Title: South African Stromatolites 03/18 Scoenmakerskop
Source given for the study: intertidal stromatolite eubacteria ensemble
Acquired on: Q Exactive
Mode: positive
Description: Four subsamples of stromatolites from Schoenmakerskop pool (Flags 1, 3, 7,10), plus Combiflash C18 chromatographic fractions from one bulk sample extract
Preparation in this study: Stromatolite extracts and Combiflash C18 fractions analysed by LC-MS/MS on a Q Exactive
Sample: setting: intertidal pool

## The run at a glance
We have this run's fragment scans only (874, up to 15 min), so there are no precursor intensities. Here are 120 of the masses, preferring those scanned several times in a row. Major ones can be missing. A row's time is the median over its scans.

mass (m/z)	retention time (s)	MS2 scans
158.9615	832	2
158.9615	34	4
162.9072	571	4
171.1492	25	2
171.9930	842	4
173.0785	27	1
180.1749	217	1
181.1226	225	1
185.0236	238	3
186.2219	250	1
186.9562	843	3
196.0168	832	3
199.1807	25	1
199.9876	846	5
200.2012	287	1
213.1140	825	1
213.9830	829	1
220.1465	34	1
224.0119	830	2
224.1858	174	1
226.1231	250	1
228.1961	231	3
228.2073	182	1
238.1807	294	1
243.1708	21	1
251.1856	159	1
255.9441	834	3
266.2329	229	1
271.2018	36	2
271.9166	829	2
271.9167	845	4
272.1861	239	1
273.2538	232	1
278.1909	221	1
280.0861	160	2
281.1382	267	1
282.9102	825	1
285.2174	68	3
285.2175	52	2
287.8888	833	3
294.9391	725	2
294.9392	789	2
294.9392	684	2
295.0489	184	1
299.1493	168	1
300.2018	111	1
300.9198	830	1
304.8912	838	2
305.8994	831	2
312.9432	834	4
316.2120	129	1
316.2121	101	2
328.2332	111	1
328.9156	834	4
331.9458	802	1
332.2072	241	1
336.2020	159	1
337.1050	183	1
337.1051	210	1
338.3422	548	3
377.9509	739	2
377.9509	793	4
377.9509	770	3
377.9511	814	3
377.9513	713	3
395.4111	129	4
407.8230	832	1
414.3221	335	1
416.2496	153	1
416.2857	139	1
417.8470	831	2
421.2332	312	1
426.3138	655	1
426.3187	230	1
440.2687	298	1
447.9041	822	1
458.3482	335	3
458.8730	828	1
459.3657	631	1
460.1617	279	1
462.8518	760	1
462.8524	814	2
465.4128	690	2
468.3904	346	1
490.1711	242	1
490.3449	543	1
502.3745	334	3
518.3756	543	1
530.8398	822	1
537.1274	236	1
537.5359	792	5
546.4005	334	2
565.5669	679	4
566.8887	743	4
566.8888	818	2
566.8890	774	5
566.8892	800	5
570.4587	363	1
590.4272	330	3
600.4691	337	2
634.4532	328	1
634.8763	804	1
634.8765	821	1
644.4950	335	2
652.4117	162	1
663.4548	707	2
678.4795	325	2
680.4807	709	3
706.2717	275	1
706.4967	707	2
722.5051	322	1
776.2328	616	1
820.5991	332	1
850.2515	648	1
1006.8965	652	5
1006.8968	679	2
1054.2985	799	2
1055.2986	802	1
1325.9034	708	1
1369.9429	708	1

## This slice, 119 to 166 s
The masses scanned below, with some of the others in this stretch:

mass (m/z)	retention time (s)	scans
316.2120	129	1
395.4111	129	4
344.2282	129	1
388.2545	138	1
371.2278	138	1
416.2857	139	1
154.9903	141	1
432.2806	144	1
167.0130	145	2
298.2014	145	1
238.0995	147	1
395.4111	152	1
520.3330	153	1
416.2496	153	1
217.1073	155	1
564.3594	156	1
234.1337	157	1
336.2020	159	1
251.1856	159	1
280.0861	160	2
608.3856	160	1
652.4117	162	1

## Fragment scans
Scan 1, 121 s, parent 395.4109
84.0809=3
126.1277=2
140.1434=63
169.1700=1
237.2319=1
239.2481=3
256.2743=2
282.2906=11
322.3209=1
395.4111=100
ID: [M+H]+ of C24H50N4, probably HALS: 61260-55-7, CC1(C)CC(NCCCCCCNC2CC(C)(C)NC(C)(C)C2)CC(C)(C)N1. Estimated probability 0.74.
Ranked candidates for C24H50N4 [M+H]+: HALS: 61260-55-7, CC1(C)CC(NCCCCCCNC2CC(C)(C)NC(C)(C)C2)CC(C)(C)N1 0.74; CC1NC(C)(C)CC(NCCCCCCNC2CC(C)(C)NC(C)C2C)C1C 0.05; none of these 0.21
Peak assignments: 84.0809: C5H10N+ tetrahydropyridinium (piperidine type); 140.1434: C9H18N+ (*C1CC(C)(C)NC(C)(C)C1); 239.2481: C15H31N2+ (*CCCCCCNC1CC(C)(C)NC(C)(C)C1); 282.2906: C17H36N3+ loss of C7H15N; 395.4111: C24H51N4+ (precursor)

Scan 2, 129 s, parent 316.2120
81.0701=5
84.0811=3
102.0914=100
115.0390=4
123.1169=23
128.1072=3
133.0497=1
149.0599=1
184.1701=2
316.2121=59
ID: Likely formula C16H29NO5 ([M+H]+, ion C16H30NO5+). Estimated probability 0.91. Likely class: Fatty Acyls.
Ranked candidates for C16H29NO5 [M+H]+: COC(=O)CCC(=O)OCCN1C(C)(C)CC(O)CC1(C)C 0.11; CC1(C)CC(OC(=O)CCCC(=O)O)CC(C)(C)N1CCO (in silico) 0.03; COC(=O)CCC(=O)OC1CC(C)(C)N(CCO)C(C)(C)C1 (in silico) 0.03; none of these 0.83
Peak assignments: 81.0701: C6H9+; 102.0914: C5H12NO+; 123.1169: C9H15+ loss of C7H15NO5; 316.2121: C16H30NO5+ (precursor)

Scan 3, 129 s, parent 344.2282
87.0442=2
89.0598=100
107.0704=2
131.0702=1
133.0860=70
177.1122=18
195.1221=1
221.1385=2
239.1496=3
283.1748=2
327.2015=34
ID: [M+NH4]+ of C14H30O8, probably heptaethylene glycol, OCCOCCOCCOCCOCCOCCOCCO. Estimated probability 0.79. Likely class: Organooxygen compounds.
Ranked candidates for C14H30O8 [M+NH4]+: heptaethylene glycol, OCCOCCOCCOCCOCCOCCOCCO 0.79; none of these 0.21
Peak assignments: 89.0598: C4H9O2+ (*CCOCCO); 133.0860: C6H13O3+ (*CCOCCOCCO); 177.1122: C8H17O4+ (*CCOCCOCCOCCO); 327.2015: C14H31O8+ loss of NH3

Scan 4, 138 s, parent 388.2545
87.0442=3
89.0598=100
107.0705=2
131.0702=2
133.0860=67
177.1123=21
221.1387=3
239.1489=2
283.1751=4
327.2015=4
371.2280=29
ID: [M+NH4]+ of C16H34O9, probably Octaethylene glycol, OCCOCCOCCOCCOCCOCCOCCOCCO. Estimated probability 0.78. Likely class: Organooxygen compounds.
Ranked candidates for C16H34O9 [M+NH4]+: Octaethylene glycol, OCCOCCOCCOCCOCCOCCOCCOCCO 0.78; none of these 0.22
Peak assignments: 89.0598: C4H9O2+ (*CCOCCO); 133.0860: C6H13O3+ (*CCOCCOCCO); 177.1123: C8H17O4+ (*CCOCCOCCOCCO); 371.2280: C16H35O9+ loss of NH3

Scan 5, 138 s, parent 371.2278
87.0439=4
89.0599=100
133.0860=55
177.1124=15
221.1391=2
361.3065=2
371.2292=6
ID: Comes out with scan 4, and the two masses fit one molecule, C16H34O9, as [M+NH4]+ there and [M+H]+ here. [M+H]+ of C16H34O9, probably Octaethylene glycol, OCCOCCOCCOCCOCCOCCOCCOCCO. Estimated probability 0.81. Likely class: Organooxygen compounds.
Ranked candidates for C16H34O9 [M+H]+: Octaethylene glycol, OCCOCCOCCOCCOCCOCCOCCOCCO 0.81; none of these 0.19
Peak assignments: 87.0439: C4H7O2+; 89.0599: C4H9O2+ (*CCOCCO); 133.0860: C6H13O3+ (*CCOCCOCCO); 177.1124: C8H17O4+ (*CCOCCOCCOCCO); 371.2292: C16H35O9+ (precursor)

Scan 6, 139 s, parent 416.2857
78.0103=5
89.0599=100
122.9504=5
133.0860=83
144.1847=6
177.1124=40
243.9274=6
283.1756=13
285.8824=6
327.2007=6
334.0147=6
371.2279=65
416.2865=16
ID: Likely formula C18H38O9 ([M+NH4]+, ion C18H42NO9+). Estimated probability 0.82. Likely class: Organooxygen compounds.
Ranked candidates for C18H38O9 [M+NH4]+: 3,6,9,12,15,18,21,24-octaoxahexacosan-1-ol, CCOCCOCCOCCOCCOCCOCCOCCOCCO 0.38; none of these 0.62
Peak assignments: 89.0599: C4H9O2+; 133.0860: C6H13O3+; 177.1124: C8H17O4+; 283.1756: C12H27O7+ loss of C6H15NO2; 327.2007: C14H31O8+ loss of C4H11NO; 371.2279: C16H35O9+ loss of C2H7N; 416.2865: C18H42NO9+ (precursor)

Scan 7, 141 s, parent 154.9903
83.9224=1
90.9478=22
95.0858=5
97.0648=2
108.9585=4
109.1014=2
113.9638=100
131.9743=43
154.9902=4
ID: Probably not a sample metabolite as such: iron adduct ion, FeC4H7N2O+. Estimated probability 0.92.

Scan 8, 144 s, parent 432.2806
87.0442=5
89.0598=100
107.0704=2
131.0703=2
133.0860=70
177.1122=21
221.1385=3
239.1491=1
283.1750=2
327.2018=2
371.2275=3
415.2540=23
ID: [M+NH4]+ of C18H38O10, probably Nonaethylene glycol, OCCOCCOCCOCCOCCOCCOCCOCCOCCO. Estimated probability 0.75. Likely class: Organooxygen compounds.
Ranked candidates for C18H38O10 [M+NH4]+: Nonaethylene glycol, OCCOCCOCCOCCOCCOCCOCCOCCOCCO 0.75; none of these 0.25
Peak assignments: 87.0442: C4H7O2+; 89.0598: C4H9O2+ (*CCOCCO); 133.0860: C6H13O3+ (*CCOCCOCCO); 177.1122: C8H17O4+ (*CCOCCOCCOCCO); 415.2540: C18H39O10+ loss of NH3

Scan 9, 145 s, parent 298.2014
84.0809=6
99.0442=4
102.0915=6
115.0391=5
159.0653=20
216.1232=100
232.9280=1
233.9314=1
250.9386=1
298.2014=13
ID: The ion is C16H28NO4+. Estimated probability 1.00.
Peak assignments: 84.0809: C5H10N+; 99.0442: C5H7O2+ loss of C11H21NO2; 102.0915: C5H12NO+ loss of C11H16O3; 115.0391: C5H7O3+ loss of C11H21NO; 159.0653: C7H11O4+ loss of C9H17N; 216.1232: C10H18NO4+ loss of C6H10; 298.2014: C16H28NO4+ (precursor)

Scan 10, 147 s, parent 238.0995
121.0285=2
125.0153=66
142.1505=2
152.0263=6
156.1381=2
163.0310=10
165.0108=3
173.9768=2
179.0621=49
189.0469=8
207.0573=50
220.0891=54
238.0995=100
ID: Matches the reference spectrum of Ketamine. Formula C13H16ClNO, ion [M+H]+, structure CNC1(c2ccccc2Cl)CCCCC1=O. Regioisomers cannot be ruled out by MS2. Belongs to Benzenoids / Benzene and substituted derivatives.
Peak assignments: 125.0153: C7H6Cl+ chlorobenzyl; 152.0263: C8H7ClN+ loss of C5H10O; 163.0310: C10H8Cl+ loss of C3H9NO; 179.0621: C11H12Cl+ loss of C2H5NO; 189.0469: C12H10Cl+; 207.0573: C12H12ClO+ loss of CH5N; 220.0891: C13H15ClN+ loss of H2O; 238.0995: C13H17ClNO+ (precursor)

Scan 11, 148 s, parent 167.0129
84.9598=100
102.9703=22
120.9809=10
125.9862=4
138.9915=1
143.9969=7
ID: Likely inorganic or metal-containing ion. Estimated probability 0.80.

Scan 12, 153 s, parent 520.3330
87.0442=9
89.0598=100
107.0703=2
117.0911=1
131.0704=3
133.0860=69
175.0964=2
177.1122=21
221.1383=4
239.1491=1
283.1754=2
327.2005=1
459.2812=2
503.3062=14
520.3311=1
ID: Level 2: undecaethylene glycol | C22H46O12 | [M+NH4]+ | OCCOCCOCCOCCOCCOCCOCCOCCOCCOCCOCCO. Belongs to Organic oxygen compounds > Organooxygen compounds.
Peak assignments: 87.0442: C4H7O2+; 89.0598: C4H9O2+ (*CCOCCO); 131.0704: C6H11O3+; 133.0860: C6H13O3+ (*CCOCCOCCO); 175.0964: C8H15O4+; 177.1122: C8H17O4+ (*CCOCCOCCOCCO); 221.1383: C10H21O5+ (*CCOCCOCCOCCOCCO); 503.3062: C22H47O12+ loss of NH3; 520.3311: C22H50NO12+ (precursor)

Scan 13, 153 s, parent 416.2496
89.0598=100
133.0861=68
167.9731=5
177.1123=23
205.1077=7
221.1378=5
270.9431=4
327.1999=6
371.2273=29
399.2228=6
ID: Likely formula C17H34O10 ([M+NH4]+, ion C17H38NO10+). Estimated probability 0.93.
Ranked candidates for C17H34O10 [M+NH4]+: O=COCCOCCOCCOCCOCCOCCOCCOCCO (in silico) 0.20; none of these 0.80
Peak assignments: 89.0598: C4H9O2+; 133.0861: C6H13O3+; 177.1123: C8H17O4+; 205.1077: C9H17O5+; 221.1378: C10H21O5+ loss of C7H17NO5; 371.2273: C16H35O9+ loss of CH3NO; 399.2228: C17H35O10+ loss of NH3

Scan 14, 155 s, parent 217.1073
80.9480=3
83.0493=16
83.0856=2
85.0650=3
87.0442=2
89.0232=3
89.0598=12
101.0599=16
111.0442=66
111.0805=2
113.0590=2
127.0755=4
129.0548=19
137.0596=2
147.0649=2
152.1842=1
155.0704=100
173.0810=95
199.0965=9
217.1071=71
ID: The ion is C10H17O5+. Estimated probability 0.99.
Peak assignments: 83.0493: C5H7O+ loss of C5H10O4; 89.0598: C4H9O2+ loss of C6H8O3; 101.0599: C5H9O2+ loss of C5H8O3; 111.0442: C6H7O2+ loss of C4H10O3; 129.0548: C6H9O3+ loss of C4H8O2; 155.0704: C8H11O3+ loss of C2H6O2; 173.0810: C8H13O4+ loss of C2H4O; 199.0965: C10H15O4+ loss of H2O; 217.1071: C10H17O5+ (precursor)

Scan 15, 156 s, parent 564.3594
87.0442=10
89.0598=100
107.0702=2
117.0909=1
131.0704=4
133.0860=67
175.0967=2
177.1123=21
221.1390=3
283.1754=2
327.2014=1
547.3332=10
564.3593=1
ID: Putatively dodecaethylene glycol (C24H50O13, [M+NH4]+): OCCOCCOCCOCCOCCOCCOCCOCCOCCOCCOCCOCCO. Compound class: Organic oxygen compounds > Organooxygen compounds.
Peak assignments: 87.0442: C4H7O2+; 89.0598: C4H9O2+ (*CCOCCO); 117.0909: C6H13O2+; 131.0704: C6H11O3+; 133.0860: C6H13O3+ (*CCOCCOCCO); 175.0967: C8H15O4+; 177.1123: C8H17O4+ (*CCOCCOCCOCCO); 221.1390: C10H21O5+ (*CCOCCOCCOCCOCCO); 547.3332: C24H51O13+ loss of NH3; 564.3593: C24H54NO13+ (precursor)

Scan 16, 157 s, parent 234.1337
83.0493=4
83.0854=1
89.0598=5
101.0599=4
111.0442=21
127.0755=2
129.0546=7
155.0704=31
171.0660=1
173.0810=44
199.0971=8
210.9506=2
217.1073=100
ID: The ion is C10H20NO5+. Estimated probability 1.00.
Peak assignments: 89.0598: C4H9O2+ loss of C6H11NO3; 111.0442: C6H7O2+; 129.0546: C6H9O3+ loss of C4H11NO2; 155.0704: C8H11O3+; 173.0810: C8H13O4+ loss of C2H7NO; 199.0971: C10H15O4+ loss of H2O + NH3; 217.1073: C10H17O5+ loss of NH3

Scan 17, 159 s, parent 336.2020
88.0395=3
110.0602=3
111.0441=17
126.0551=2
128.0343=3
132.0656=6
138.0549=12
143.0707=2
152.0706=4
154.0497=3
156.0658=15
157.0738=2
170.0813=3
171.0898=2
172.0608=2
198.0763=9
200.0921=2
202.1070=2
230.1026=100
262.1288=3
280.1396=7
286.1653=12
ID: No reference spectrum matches. Ranked ion formulas (unconfirmed): C15H30NO7+ 0.20.

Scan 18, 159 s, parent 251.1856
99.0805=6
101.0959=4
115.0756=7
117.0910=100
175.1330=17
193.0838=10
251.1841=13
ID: Likely formula C12H26O5 ([M+H]+, ion C12H27O5+). Estimated probability 0.99. Likely class: Organooxygen compounds.
Ranked candidates for C12H26O5 [M+H]+: CC(O)COCC(C)OC(C)COCC(C)O 0.29; Tetrapropylene glycol, CC(O)COC(C)COC(C)COC(C)CO 0.18; CC(O)COC(C)COCC(C)OCC(C)O 0.17; 1-[2-[2-(2-hydroxypropoxy)propoxy]propoxy]propan-2-ol, CC(O)COCC(C)OCC(C)OCC(C)O 0.09; 3-[3-[3-(3-hydroxypropoxy)propoxy]propoxy]propan-1-ol, OCCCOCCCOCCCOCCCO 0.09; none of these 0.18
Peak assignments: 99.0805: C6H11O+; 115.0756: C6H11O2+; 117.0910: C6H13O2+ loss of C6H14O3; 175.1330: C9H19O3+ loss of C3H8O2; 251.1841: C12H27O5+ (precursor)

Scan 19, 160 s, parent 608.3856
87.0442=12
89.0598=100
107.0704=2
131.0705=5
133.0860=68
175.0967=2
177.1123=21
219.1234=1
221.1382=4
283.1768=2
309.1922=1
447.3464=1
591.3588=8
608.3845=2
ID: Level 3: C26H54O14 | [M+NH4]+ | HO-PEG13-OH or isomer | OCCOCCOCCOCCOCCOCCOCCOCCOCCOCCOCCOCCOCCO.
Peak assignments: 87.0442: C4H7O2+; 89.0598: C4H9O2+; 133.0860: C6H13O3+; 177.1123: C8H17O4+; 219.1234: C10H19O5+; 221.1382: C10H21O5+; 309.1922: C14H29O7+; 608.3845: C26H58NO14+ (precursor)

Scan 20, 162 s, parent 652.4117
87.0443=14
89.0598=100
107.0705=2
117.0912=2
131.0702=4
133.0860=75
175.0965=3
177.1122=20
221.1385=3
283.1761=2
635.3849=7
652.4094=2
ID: [M+NH4]+ of C28H58O15. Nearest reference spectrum HO-PEG14-OH, O(CCOCCOCCO)CCOCCOCCOCCOCCOCCOCCOCCOCCOCCOCCO; the fit is partial, so an isomer is as likely.
Peak assignments: 87.0443: C4H7O2+; 89.0598: C4H9O2+; 117.0912: C6H13O2+; 131.0702: C6H11O3+; 133.0860: C6H13O3+; 175.0965: C8H15O4+; 177.1122: C8H17O4+; 221.1385: C10H21O5+; 635.3849: C28H59O15+ loss of NH3; 652.4094: C28H62NO15+ (precursor)

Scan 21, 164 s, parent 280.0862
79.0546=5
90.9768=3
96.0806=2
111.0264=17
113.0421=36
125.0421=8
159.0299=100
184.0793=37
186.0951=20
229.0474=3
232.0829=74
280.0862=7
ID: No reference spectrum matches. No formula scored well. Mass differences fit CH4S to 232.0829.

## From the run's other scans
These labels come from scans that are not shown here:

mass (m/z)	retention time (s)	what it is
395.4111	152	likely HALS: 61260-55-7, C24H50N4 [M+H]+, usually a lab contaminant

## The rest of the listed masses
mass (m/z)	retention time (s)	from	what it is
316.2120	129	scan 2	probably C16H29NO5 [M+H]+
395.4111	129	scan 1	likely HALS: 61260-55-7, C24H50N4 [M+H]+, usually a lab contaminant
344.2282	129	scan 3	likely heptaethylene glycol, C14H30O8 [M+NH4]+, usually a lab contaminant
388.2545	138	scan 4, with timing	probably [M+NH4]+ of the molecule that gives 371.2278 (likely Octaethylene glycol), usually a lab contaminant
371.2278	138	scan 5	likely Octaethylene glycol, C16H34O9 [M+H]+, usually a lab contaminant
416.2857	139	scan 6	probably C18H38O9 [M+NH4]+
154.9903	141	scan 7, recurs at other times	probably an iron adduct ion (perhaps background, or a peak's tail)
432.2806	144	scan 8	likely Nonaethylene glycol, C18H38O10 [M+NH4]+, usually a lab contaminant
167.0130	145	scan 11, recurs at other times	probably an inorganic or metal-containing ion (perhaps background, or a peak's tail)
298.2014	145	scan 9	C16H28NO4+
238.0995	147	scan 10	putatively Ketamine, C13H16ClNO [M+H]+
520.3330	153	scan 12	putatively undecaethylene glycol, C22H46O12 [M+NH4]+, usually a lab contaminant
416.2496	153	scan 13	probably C17H34O10 [M+NH4]+
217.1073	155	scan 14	C10H17O5+
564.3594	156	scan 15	putatively dodecaethylene glycol, C24H50O13 [M+NH4]+, usually a lab contaminant
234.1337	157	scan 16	C10H20NO5+
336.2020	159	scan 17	unknown
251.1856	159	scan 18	probably C12H26O5 [M+H]+
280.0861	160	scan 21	unknown
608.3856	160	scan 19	tentatively HO-PEG13-OH or an isomer, C26H54O14 [M+NH4]+, usually a lab contaminant
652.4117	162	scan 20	tentatively HO-PEG14-OH or an isomer, C28H58O15 [M+NH4]+, usually a lab contaminant

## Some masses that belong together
- At 138 s, 2 masses probably come from one molecule, likely Octaethylene glycol (C16H34O9), usually a lab contaminant: 371.2278 [M+H]+ and 388.2545 [M+NH4]+.